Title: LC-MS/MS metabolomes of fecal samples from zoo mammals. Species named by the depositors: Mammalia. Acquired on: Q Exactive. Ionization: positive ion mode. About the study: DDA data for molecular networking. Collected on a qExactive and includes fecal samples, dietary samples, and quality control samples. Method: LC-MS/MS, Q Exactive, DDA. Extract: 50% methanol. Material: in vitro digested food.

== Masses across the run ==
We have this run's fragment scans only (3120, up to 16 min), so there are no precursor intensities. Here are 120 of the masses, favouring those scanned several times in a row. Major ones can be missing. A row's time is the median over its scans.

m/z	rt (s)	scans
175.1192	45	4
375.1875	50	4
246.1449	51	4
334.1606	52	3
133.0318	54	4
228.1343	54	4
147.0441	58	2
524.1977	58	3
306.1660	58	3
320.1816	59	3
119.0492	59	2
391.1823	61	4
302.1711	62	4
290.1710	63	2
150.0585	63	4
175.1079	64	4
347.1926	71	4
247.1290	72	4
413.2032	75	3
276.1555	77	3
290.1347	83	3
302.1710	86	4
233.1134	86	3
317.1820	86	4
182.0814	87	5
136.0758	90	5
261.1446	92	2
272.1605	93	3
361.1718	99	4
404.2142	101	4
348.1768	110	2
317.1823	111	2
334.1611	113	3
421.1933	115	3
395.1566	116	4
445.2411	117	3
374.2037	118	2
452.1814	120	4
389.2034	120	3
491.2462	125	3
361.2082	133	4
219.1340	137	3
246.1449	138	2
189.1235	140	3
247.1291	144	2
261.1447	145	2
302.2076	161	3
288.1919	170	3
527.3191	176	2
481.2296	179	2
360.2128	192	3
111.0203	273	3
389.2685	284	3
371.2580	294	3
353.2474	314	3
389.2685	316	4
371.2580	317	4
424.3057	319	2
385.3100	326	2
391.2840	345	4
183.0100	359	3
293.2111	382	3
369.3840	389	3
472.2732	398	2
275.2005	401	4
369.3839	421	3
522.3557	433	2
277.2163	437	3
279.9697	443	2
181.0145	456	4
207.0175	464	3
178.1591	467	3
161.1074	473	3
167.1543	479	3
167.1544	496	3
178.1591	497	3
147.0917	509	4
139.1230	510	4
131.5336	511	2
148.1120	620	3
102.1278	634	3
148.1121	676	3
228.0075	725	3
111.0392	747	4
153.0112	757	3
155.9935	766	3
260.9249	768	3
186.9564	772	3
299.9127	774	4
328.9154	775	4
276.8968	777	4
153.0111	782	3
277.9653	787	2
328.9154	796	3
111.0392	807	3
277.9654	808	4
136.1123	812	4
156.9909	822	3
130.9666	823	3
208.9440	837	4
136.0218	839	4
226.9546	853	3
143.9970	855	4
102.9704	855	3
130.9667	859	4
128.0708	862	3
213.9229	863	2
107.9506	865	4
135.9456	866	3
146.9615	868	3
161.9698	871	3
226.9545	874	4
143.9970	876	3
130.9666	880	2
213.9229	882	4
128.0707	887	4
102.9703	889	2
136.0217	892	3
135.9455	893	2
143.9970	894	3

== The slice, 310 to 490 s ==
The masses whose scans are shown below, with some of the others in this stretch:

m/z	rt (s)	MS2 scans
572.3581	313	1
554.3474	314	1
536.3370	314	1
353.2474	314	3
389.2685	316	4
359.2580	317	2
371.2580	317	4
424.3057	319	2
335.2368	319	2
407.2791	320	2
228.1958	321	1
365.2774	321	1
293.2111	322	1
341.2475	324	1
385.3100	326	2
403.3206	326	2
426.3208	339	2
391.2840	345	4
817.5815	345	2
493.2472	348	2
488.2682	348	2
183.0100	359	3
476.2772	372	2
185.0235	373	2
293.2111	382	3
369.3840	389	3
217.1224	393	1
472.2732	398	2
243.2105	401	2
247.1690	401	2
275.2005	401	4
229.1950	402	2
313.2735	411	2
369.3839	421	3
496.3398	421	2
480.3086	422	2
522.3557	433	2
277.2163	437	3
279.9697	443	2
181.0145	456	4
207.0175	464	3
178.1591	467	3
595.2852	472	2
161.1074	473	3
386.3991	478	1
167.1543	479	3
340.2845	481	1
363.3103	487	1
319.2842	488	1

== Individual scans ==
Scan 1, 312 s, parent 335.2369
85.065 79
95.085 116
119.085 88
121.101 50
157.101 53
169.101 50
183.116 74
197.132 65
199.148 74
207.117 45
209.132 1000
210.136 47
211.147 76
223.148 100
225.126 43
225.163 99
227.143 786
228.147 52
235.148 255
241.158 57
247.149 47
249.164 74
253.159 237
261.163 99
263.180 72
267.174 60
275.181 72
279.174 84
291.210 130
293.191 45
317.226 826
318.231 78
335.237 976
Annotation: Ion formula probably C24H31O+. Possibly formed in the source.
Assigned peaks: 335.237 C24H31O+ (precursor); 317.226 C24H29+ loss of H2O; 293.191 C21H25O+ loss of C3H6; 279.174 C20H23O+ loss of C4H8; 267.174 C19H23O+ loss of C5H8; 263.180 C20H23+ loss of C4H8O; 261.163 C20H21+ loss of C4H10O; 253.159 C18H21O+ loss of C6H10; 249.164 C19H21+ loss of C5H10O; 247.149 C19H19+ loss of C5H12O; 241.158 C17H21O+ loss of C7H10; 235.148 C18H19+; 227.143 C16H19O+; 225.163 C17H21+; 223.148 C17H19+; 211.147 C16H19+; 209.132 C16H17+; 207.117 C16H15+; 199.148 C15H19+; 197.132 C15H17+; 183.116 C14H15+; 169.101 C13H13+; 157.101 C12H13+; 121.101 C9H13+; 119.085 C9H11+; 95.085 C7H11+; 85.065 C5H9O+

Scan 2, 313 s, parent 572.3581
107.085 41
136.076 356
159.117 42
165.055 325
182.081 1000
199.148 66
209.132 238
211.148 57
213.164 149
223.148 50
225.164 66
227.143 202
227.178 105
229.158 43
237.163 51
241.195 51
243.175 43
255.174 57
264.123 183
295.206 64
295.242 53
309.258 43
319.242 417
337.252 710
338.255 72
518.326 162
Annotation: Putatively Tyr-CA (C33H49NO7, [M+H]+): CC(CCC(=O)NC(Cc1ccc(O)cc1)C(=O)O)C1CCC2C3C(O)CC4CC(O)CCC4(C)C3CC(O)C12C Regioisomers cannot be ruled out by MS2.
Assigned peaks: 518.326 C33H44NO4+ loss of 3 H2O; 337.252 C24H33O+; 319.242 C24H31+; 309.258 C23H33+; 295.242 C22H31+; 295.206 C21H27O+; 264.123 C14H18NO4+; 255.174 C18H23O+; 243.175 C17H23O+; 241.195 C18H25+; 237.163 C18H21+; 229.158 C16H21O+; 227.143 C16H19O+; 225.164 C17H21+; 223.148 C17H19+; 213.164 C16H21+; 211.148 C16H19+; 209.132 C16H17+; 199.148 C15H19+; 182.081 C9H12NO3+; 165.055 C9H9O3+; 159.117 C12H15+; 136.076 C8H10NO+ tyrosine immonium; 107.085 C8H11+

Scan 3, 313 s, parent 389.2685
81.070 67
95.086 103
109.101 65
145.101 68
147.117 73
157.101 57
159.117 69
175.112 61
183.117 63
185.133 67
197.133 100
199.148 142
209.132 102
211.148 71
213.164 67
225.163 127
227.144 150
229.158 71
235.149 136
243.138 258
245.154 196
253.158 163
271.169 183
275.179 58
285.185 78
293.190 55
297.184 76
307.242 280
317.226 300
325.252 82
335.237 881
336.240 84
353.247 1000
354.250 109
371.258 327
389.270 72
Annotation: Ion formula C24H37O4+; adduct and structure open. Likely class: Steroids and steroid derivatives.
Assigned peaks: 389.270 C24H37O4+ (precursor); 371.258 C24H35O3+ loss of H2O; 353.247 C24H33O2+ loss of 2 H2O; 335.237 C24H31O+ loss of 3 H2O; 325.252 C23H33O+ loss of CH2O2 + H2O; 317.226 C24H29+; 307.242 C23H31+; 293.190 C21H25O+; 285.185 C19H25O2+; 275.179 C21H23+; 271.169 C18H23O2+; 245.154 C16H21O2+; 243.138 C16H19O2+; 229.158 C16H21O+; 227.144 C16H19O+; 225.163 C17H21+; 213.164 C16H21+; 211.148 C16H19+; 209.132 C16H17+; 199.148 C15H19+; 197.133 C15H17+; 185.133 C14H17+; 183.117 C14H15+; 175.112 C12H15O+; 159.117 C12H15+; 157.101 C12H13+; 147.117 C11H15+; 145.101 C11H13+; 109.101 C8H13+; 95.086 C7H11+; 81.070 C6H9+

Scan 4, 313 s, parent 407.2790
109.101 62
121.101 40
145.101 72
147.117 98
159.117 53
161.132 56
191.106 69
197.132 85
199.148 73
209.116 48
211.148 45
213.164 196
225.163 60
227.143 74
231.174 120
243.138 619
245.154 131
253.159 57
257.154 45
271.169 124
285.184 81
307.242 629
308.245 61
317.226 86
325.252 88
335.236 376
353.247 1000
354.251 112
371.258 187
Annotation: Putatively 3-alpha-7-beta-12-keto (C24H38O5, [M+H]+): C12(C)C(=O)CC3C(C(O)CC4CC(O)CCC43C)C1CCC2C(C)CCC(=O)O.
Assigned peaks: 371.258 C24H35O3+ loss of 2 H2O; 353.247 C24H33O2+ loss of 3 H2O; 335.236 C24H31O+; 325.252 C23H33O+; 317.226 C24H29+; 307.242 C23H31+; 245.154 C16H21O2+; 231.174 C16H23O+; 213.164 C16H21+; 211.148 C16H19+; 199.148 C15H19+; 197.132 C15H17+; 191.106 C12H15O2+; 161.132 C12H17+; 159.117 C12H15+; 147.117 C11H15+; 145.101 C11H13+; 121.101 C9H13+; 109.101 C8H13+

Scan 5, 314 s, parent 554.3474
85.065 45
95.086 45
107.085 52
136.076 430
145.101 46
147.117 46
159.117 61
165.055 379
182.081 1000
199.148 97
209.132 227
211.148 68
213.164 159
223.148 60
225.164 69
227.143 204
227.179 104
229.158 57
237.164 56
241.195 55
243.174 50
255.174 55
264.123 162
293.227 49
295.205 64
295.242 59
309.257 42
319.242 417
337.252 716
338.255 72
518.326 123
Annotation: Elutes with scan 2, and together they fit one molecule, C33H49NO7, as [M+H]+ there and [M+H-H2O]+ here. Putatively Tyr-CA (C33H49NO7, [M+H-H2O]+): CC(CCC(=O)NC(Cc1ccc(O)cc1)C(=O)O)C1CCC2C3C(O)CC4CC(O)CCC4(C)C3CC(O)C12C.
Assigned peaks: 518.326 C33H44NO4+ loss of 2 H2O; 337.252 C24H33O+; 319.242 C24H31+; 309.257 C23H33+; 295.242 C22H31+; 295.205 C21H27O+; 293.227 C22H29+; 264.123 C14H18NO4+; 255.174 C18H23O+; 243.174 C17H23O+; 241.195 C18H25+; 237.164 C18H21+; 229.158 C16H21O+; 227.179 C17H23+; 227.143 C16H19O+; 225.164 C17H21+; 223.148 C17H19+; 213.164 C16H21+; 211.148 C16H19+; 209.132 C16H17+; 199.148 C15H19+; 182.081 C9H12NO3+; 165.055 C9H9O3+; 159.117 C12H15+; 147.117 C11H15+; 145.101 C11H13+; 136.076 C8H10NO+ tyrosine immonium; 107.085 C8H11+

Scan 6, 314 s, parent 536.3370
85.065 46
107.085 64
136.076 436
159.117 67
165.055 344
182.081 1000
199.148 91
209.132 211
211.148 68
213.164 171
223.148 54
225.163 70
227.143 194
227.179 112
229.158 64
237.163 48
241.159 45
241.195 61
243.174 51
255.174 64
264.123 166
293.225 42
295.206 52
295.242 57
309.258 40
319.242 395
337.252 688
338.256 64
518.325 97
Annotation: Appears at about the same time as scan 2, and together they fit one molecule, C33H49NO7, as [M+H]+ there and [M+H-2H2O]+ here. [M+H-2H2O]+, C33H49NO7, C1C(O)CCC2(C)C1CC(O)C1C2CC(O)C2(C)C(C(C)CCC(=O)NC(Cc3ccc(O)cc3)C(=O)O)CCC12, Tyr-CA [level 2].
Assigned peaks: 518.325 C33H44NO4+ loss of H2O; 337.252 C24H33O+; 319.242 C24H31+; 295.242 C22H31+; 295.206 C21H27O+; 264.123 C14H18NO4+; 255.174 C18H23O+; 243.174 C17H23O+; 241.195 C18H25+; 241.159 C17H21O+; 237.163 C18H21+; 229.158 C16H21O+; 227.179 C17H23+; 227.143 C16H19O+; 225.163 C17H21+; 223.148 C17H19+; 213.164 C16H21+; 211.148 C16H19+; 209.132 C16H17+; 199.148 C15H19+; 182.081 C9H12NO3+; 165.055 C9H9O3+; 159.117 C12H15+; 136.076 C8H10NO+ tyrosine immonium; 107.085 C8H11+

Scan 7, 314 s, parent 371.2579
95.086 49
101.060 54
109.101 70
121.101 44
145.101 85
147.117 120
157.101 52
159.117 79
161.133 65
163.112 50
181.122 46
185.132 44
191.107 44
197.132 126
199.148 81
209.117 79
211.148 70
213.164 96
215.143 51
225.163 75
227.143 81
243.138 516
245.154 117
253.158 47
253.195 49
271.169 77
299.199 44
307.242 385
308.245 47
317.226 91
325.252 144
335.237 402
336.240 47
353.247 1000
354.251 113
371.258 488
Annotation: Elutes with scan 4, and the two masses fit one molecule, C24H38O5, as [M+H]+ there and [M+H-2H2O]+ here. That would make the ion C24H35O3+.
Assigned peaks: 371.258 C24H35O3+ (precursor); 353.247 C24H33O2+ loss of H2O; 335.237 C24H31O+ loss of 2 H2O; 325.252 C23H33O+ loss of CH2O2; 317.226 C24H29+ loss of 3 H2O; 307.242 C23H31+ loss of CH2O2 + H2O; 271.169 C18H23O2+; 253.195 C19H25+; 253.158 C18H21O+; 245.154 C16H21O2+; 243.138 C16H19O2+; 227.143 C16H19O+; 225.163 C17H21+; 215.143 C15H19O+; 213.164 C16H21+; 211.148 C16H19+; 209.117 C12H17O3+; 199.148 C15H19+; 197.132 C15H17+; 191.107 C12H15O2+; 185.132 C14H17+; 181.122 C11H17O2+; 163.112 C11H15O+; 161.133 C12H17+; 159.117 C12H15+; 157.101 C12H13+; 147.117 C11H15+; 145.101 C11H13+; 121.101 C9H13+; 109.101 C8H13+; 101.060 C5H9O2+; 95.086 C7H11+

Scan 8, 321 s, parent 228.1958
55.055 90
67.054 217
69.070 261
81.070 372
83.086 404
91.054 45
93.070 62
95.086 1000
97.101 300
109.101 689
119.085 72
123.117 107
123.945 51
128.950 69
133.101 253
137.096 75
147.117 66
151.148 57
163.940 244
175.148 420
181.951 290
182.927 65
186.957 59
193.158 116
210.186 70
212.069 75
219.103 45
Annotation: Ion formula C13H26NO2+; adduct and structure open.
Assigned peaks: 210.186 C13H24NO+ loss of H2O; 193.158 C13H21O+ loss of H2O + NH3; 175.148 C13H19+ loss of 2 H2O + NH3; 151.148 C11H19+ loss of C2H7NO2; 147.117 C11H15+; 133.101 C10H13+; 123.117 C9H15+; 119.085 C9H11+; 109.101 C8H13+; 97.101 C7H13+; 95.086 C7H11+; 93.070 C7H9+; 91.054 C7H7+; 83.086 C6H11+; 81.070 C6H9+; 69.070 C5H9+; 67.054 C5H7+; 55.055 C4H7+

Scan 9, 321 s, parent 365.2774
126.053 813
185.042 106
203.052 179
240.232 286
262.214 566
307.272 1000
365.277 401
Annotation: Lauramidopropyl betaine, CCCCCCCCCCCC(=O)NCCC[N+](C)(C)CC(=O)[O-] or a close isomer (C19H38N2O3, [M+Na]+). Likely class: Carboxylic acids and derivatives.
Assigned peaks: 365.277 C19H38N2NaO3+ (precursor); 307.272 C17H36N2NaO+ loss of C2H2O2; 262.214 C15H29NNaO+; 240.232 C15H30NO+; 126.053 C4H9NNaO2+

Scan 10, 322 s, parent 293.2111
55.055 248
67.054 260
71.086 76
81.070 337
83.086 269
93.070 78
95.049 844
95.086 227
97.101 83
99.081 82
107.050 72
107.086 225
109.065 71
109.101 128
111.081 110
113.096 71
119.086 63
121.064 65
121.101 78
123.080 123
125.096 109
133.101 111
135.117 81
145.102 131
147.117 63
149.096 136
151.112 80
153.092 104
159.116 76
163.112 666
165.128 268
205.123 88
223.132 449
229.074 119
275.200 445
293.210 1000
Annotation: Ion formula C18H29O3+; adduct and structure open.
Assigned peaks: 293.210 C18H29O3+ (precursor); 275.200 C18H27O2+ loss of H2O; 223.132 C13H19O3+ loss of C5H10; 205.123 C13H17O2+ loss of C5H12O; 165.128 C11H17O+; 163.112 C11H15O+; 153.092 C9H13O2+; 151.112 C10H15O+; 149.096 C10H13O+; 147.117 C11H15+; 145.102 C11H13+; 135.117 C10H15+; 133.101 C10H13+; 125.096 C8H13O+; 123.080 C8H11O+; 121.101 C9H13+; 121.064 C8H9O+; 119.086 C9H11+; 113.096 C7H13O+; 111.081 C7H11O+; 109.101 C8H13+; 109.065 C7H9O+; 107.086 C8H11+; 107.050 C7H7O+; 99.081 C6H11O+; 97.101 C7H13+; 95.086 C7H11+; 95.049 C6H7O+; 93.070 C7H9+; 83.086 C6H11+; 81.070 C6H9+; 71.086 C5H11+; 67.054 C5H7+; 55.055 C4H7+

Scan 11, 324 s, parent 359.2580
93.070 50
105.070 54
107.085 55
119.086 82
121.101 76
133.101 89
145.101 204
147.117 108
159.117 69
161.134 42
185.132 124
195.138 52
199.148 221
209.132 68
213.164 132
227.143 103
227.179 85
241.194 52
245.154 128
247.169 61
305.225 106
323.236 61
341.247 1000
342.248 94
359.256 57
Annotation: Ion formula C23H35O3+; adduct and structure open. Likely class: Steroids and steroid derivatives.
Assigned peaks: 359.256 C23H35O3+ (precursor); 341.247 C23H33O2+ loss of H2O; 247.169 C16H23O2+; 245.154 C16H21O2+; 241.194 C18H25+; 227.179 C17H23+; 227.143 C16H19O+; 213.164 C16H21+; 199.148 C15H19+; 195.138 C12H19O2+; 185.132 C14H17+; 159.117 C12H15+; 147.117 C11H15+; 145.101 C11H13+; 133.101 C10H13+; 121.101 C9H13+; 119.086 C9H11+; 107.085 C8H11+; 105.070 C8H9+; 93.070 C7H9+

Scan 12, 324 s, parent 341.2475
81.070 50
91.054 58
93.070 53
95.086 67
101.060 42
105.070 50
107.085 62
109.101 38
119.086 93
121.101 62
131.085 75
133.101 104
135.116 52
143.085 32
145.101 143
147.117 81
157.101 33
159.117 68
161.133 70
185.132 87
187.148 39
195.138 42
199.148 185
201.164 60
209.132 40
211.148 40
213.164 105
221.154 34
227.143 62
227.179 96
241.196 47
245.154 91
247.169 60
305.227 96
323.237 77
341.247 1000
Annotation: Ion formula C23H33O2+; adduct and structure open.
Assigned peaks: 341.247 C23H33O2+ (precursor); 323.237 C23H31O+ loss of H2O; 305.227 C23H29+ loss of 2 H2O; 247.169 C16H23O2+ loss of C7H10; 245.154 C16H21O2+ loss of C7H12; 241.196 C18H25+; 227.179 C17H23+; 227.143 C16H19O+; 221.154 C14H21O2+; 213.164 C16H21+; 211.148 C16H19+; 209.132 C16H17+; 201.164 C15H21+; 199.148 C15H19+; 195.138 C12H19O2+; 187.148 C14H19+; 185.132 C14H17+; 161.133 C12H17+; 159.117 C12H15+; 157.101 C12H13+; 147.117 C11H15+; 145.101 C11H13+; 143.085 C11H11+; 135.116 C10H15+; 133.101 C10H13+; 131.085 C10H11+; 121.101 C9H13+; 119.086 C9H11+; 109.101 C8H13+; 107.085 C8H11+; 105.070 C8H9+; 101.060 C5H9O2+; 95.086 C7H11+; 93.070 C7H9+; 91.054 C7H7+; 81.070 C6H9+

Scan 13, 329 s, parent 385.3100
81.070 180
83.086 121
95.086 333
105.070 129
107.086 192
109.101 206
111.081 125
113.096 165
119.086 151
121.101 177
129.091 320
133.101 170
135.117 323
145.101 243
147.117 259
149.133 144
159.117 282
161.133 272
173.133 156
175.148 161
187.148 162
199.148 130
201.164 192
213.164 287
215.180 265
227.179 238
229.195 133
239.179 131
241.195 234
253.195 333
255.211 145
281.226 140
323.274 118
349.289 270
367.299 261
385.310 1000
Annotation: Ion formula C26H41O2+; adduct and structure open.
Assigned peaks: 385.310 C26H41O2+ (precursor); 367.299 C26H39O+ loss of H2O; 349.289 C26H37+ loss of 2 H2O; 323.274 C24H35+ loss of C2H6O2; 281.226 C21H29+; 255.211 C19H27+; 253.195 C19H25+; 241.195 C18H25+; 239.179 C18H23+; 229.195 C17H25+; 227.179 C17H23+; 215.180 C16H23+; 213.164 C16H21+; 201.164 C15H21+; 199.148 C15H19+; 187.148 C14H19+; 175.148 C13H19+; 173.133 C13H17+; 161.133 C12H17+; 159.117 C12H15+; 149.133 C11H17+; 147.117 C11H15+; 145.101 C11H13+; 135.117 C10H15+; 133.101 C10H13+; 129.091 C7H13O2+; 121.101 C9H13+; 119.086 C9H11+; 113.096 C7H13O+; 111.081 C7H11O+; 109.101 C8H13+; 107.086 C8H11+; 105.070 C8H9+; 95.086 C7H11+; 83.086 C6H11+; 81.070 C6H9+

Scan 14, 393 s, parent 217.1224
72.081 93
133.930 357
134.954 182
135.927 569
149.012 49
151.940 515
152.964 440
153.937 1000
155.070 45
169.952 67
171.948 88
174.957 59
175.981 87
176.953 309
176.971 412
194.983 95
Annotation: Ion formula probably C14H17O2+. Possibly formed in the source. Much of the strong signal is not assigned to this ion.

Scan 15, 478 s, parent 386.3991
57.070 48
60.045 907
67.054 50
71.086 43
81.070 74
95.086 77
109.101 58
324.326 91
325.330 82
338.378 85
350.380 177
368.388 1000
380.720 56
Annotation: Ion C24H52NO2+, likely [M+H]+ of C24H51NO2; structure open.
Assigned peaks: 368.388 C24H50NO+ loss of H2O; 338.378 C23H48N+ loss of CH4O2; 324.326 C21H42NO+; 109.101 C8H13+; 95.086 C7H11+; 81.070 C6H9+; 71.086 C5H11+; 67.054 C5H7+; 60.045 C2H6NO+; 57.070 C4H9+

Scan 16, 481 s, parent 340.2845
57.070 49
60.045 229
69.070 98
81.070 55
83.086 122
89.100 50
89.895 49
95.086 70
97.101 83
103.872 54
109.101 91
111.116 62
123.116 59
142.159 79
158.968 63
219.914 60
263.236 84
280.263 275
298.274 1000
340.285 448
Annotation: Ion formula C20H38NO3+; adduct and structure open.
Assigned peaks: 340.285 C20H38NO3+ (precursor); 298.274 C18H36NO2+ loss of C2H2O; 280.263 C18H34NO+ loss of C2H4O2; 142.159 C9H20N+; 123.116 C9H15+; 111.116 C8H15+; 109.101 C8H13+; 97.101 C7H13+; 95.086 C7H11+; 83.086 C6H11+; 81.070 C6H9+; 69.070 C5H9+; 60.045 C2H6NO+; 57.070 C4H9+

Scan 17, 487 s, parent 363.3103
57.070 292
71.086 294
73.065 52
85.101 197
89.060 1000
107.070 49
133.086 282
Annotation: C20H42O5, seen as [M+H]+. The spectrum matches 3,6,9,12-Tetraoxatetracosan-1-ol, CCCCCCCCCCCCOCCOCCOCCOCCO (MSI level 2). Branching and double-bond position are not determined by this spectrum.
Assigned peaks: 107.070 C4H11O3+; 85.101 C6H13+; 73.065 C4H9O+; 71.086 C5H11+; 57.070 C4H9+

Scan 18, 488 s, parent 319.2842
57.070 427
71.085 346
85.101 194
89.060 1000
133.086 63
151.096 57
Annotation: C18H38O4, seen as [M+H]+. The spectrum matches Triethylene Glycol Monododecyl Ether, CCCCCCCCCCCCOCCOCCOCCO (MSI level 2). Chain, branch and double-bond positions are not determined.
Assigned peaks: 151.096 C6H15O4+; 85.101 C6H13+; 71.085 C5H11+; 57.070 C4H9+

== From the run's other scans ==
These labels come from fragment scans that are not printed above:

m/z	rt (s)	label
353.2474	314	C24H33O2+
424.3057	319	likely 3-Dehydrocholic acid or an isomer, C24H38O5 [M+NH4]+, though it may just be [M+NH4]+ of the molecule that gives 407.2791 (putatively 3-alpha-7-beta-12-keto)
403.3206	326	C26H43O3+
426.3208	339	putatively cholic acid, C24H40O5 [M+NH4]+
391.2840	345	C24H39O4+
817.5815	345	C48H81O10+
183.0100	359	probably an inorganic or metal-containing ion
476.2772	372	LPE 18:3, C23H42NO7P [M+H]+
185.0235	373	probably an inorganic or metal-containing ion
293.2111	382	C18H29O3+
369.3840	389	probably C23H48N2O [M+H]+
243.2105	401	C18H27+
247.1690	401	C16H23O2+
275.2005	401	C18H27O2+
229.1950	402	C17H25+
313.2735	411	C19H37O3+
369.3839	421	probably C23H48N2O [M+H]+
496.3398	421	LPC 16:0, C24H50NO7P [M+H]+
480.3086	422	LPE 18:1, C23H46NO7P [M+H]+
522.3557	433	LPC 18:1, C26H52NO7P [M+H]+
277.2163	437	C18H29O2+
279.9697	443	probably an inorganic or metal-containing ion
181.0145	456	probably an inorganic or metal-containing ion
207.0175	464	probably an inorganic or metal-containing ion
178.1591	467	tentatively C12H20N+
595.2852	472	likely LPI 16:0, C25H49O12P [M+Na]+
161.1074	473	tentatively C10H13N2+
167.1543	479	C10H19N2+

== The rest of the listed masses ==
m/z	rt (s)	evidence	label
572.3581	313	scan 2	putatively Tyr-CA, C33H49NO7 [M+H]+
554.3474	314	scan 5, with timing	probably [M+H-H2O]+ of the molecule that gives 572.3581 (putatively Tyr-CA)
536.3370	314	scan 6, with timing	probably [M+H-2H2O]+ of the molecule that gives 572.3581 (putatively Tyr-CA)
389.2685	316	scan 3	C24H37O4+
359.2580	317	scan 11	C23H35O3+
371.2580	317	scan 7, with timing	probably [M+H-2H2O]+ of the molecule that gives 407.2791 (putatively 3-alpha-7-beta-12-keto)
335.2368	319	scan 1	tentatively C24H31O+
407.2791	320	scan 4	putatively 3-alpha-7-beta-12-keto, C24H38O5 [M+H]+
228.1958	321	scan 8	C13H26NO2+
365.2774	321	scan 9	Lauramidopropyl betaine or an isomer, C19H38N2O3 [M+Na]+, usually a lab contaminant
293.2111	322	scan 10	C18H29O3+
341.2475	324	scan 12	C23H33O2+
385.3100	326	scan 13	C26H41O2+
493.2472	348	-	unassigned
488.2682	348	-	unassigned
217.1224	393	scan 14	tentatively C14H17O2+ (the spectrum may be mixed)
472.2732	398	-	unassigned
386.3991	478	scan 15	probably C24H51NO2 [M+H]+
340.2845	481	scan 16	C20H38NO3+
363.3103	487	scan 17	putatively 3,6,9,12-Tetraoxatetracosan-1-ol or an isomer, C20H42O5 [M+H]+, usually a lab contaminant
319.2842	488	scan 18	putatively Triethylene Glycol Monododecyl Ether or an isomer, C18H38O4 [M+H]+, usually a lab contaminant

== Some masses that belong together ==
- At 313 s, 3 masses probably come from one molecule, putatively Tyr-CA (C33H49NO7): 572.3581 [M+H]+, 554.3474 [M+H-H2O]+ and 536.3370 [M+H-2H2O]+.
- At 320 s, 2 masses probably come from one molecule, putatively 3-alpha-7-beta-12-keto (C24H38O5): 407.2791 [M+H]+ and 371.2580 [M+H-2H2O]+.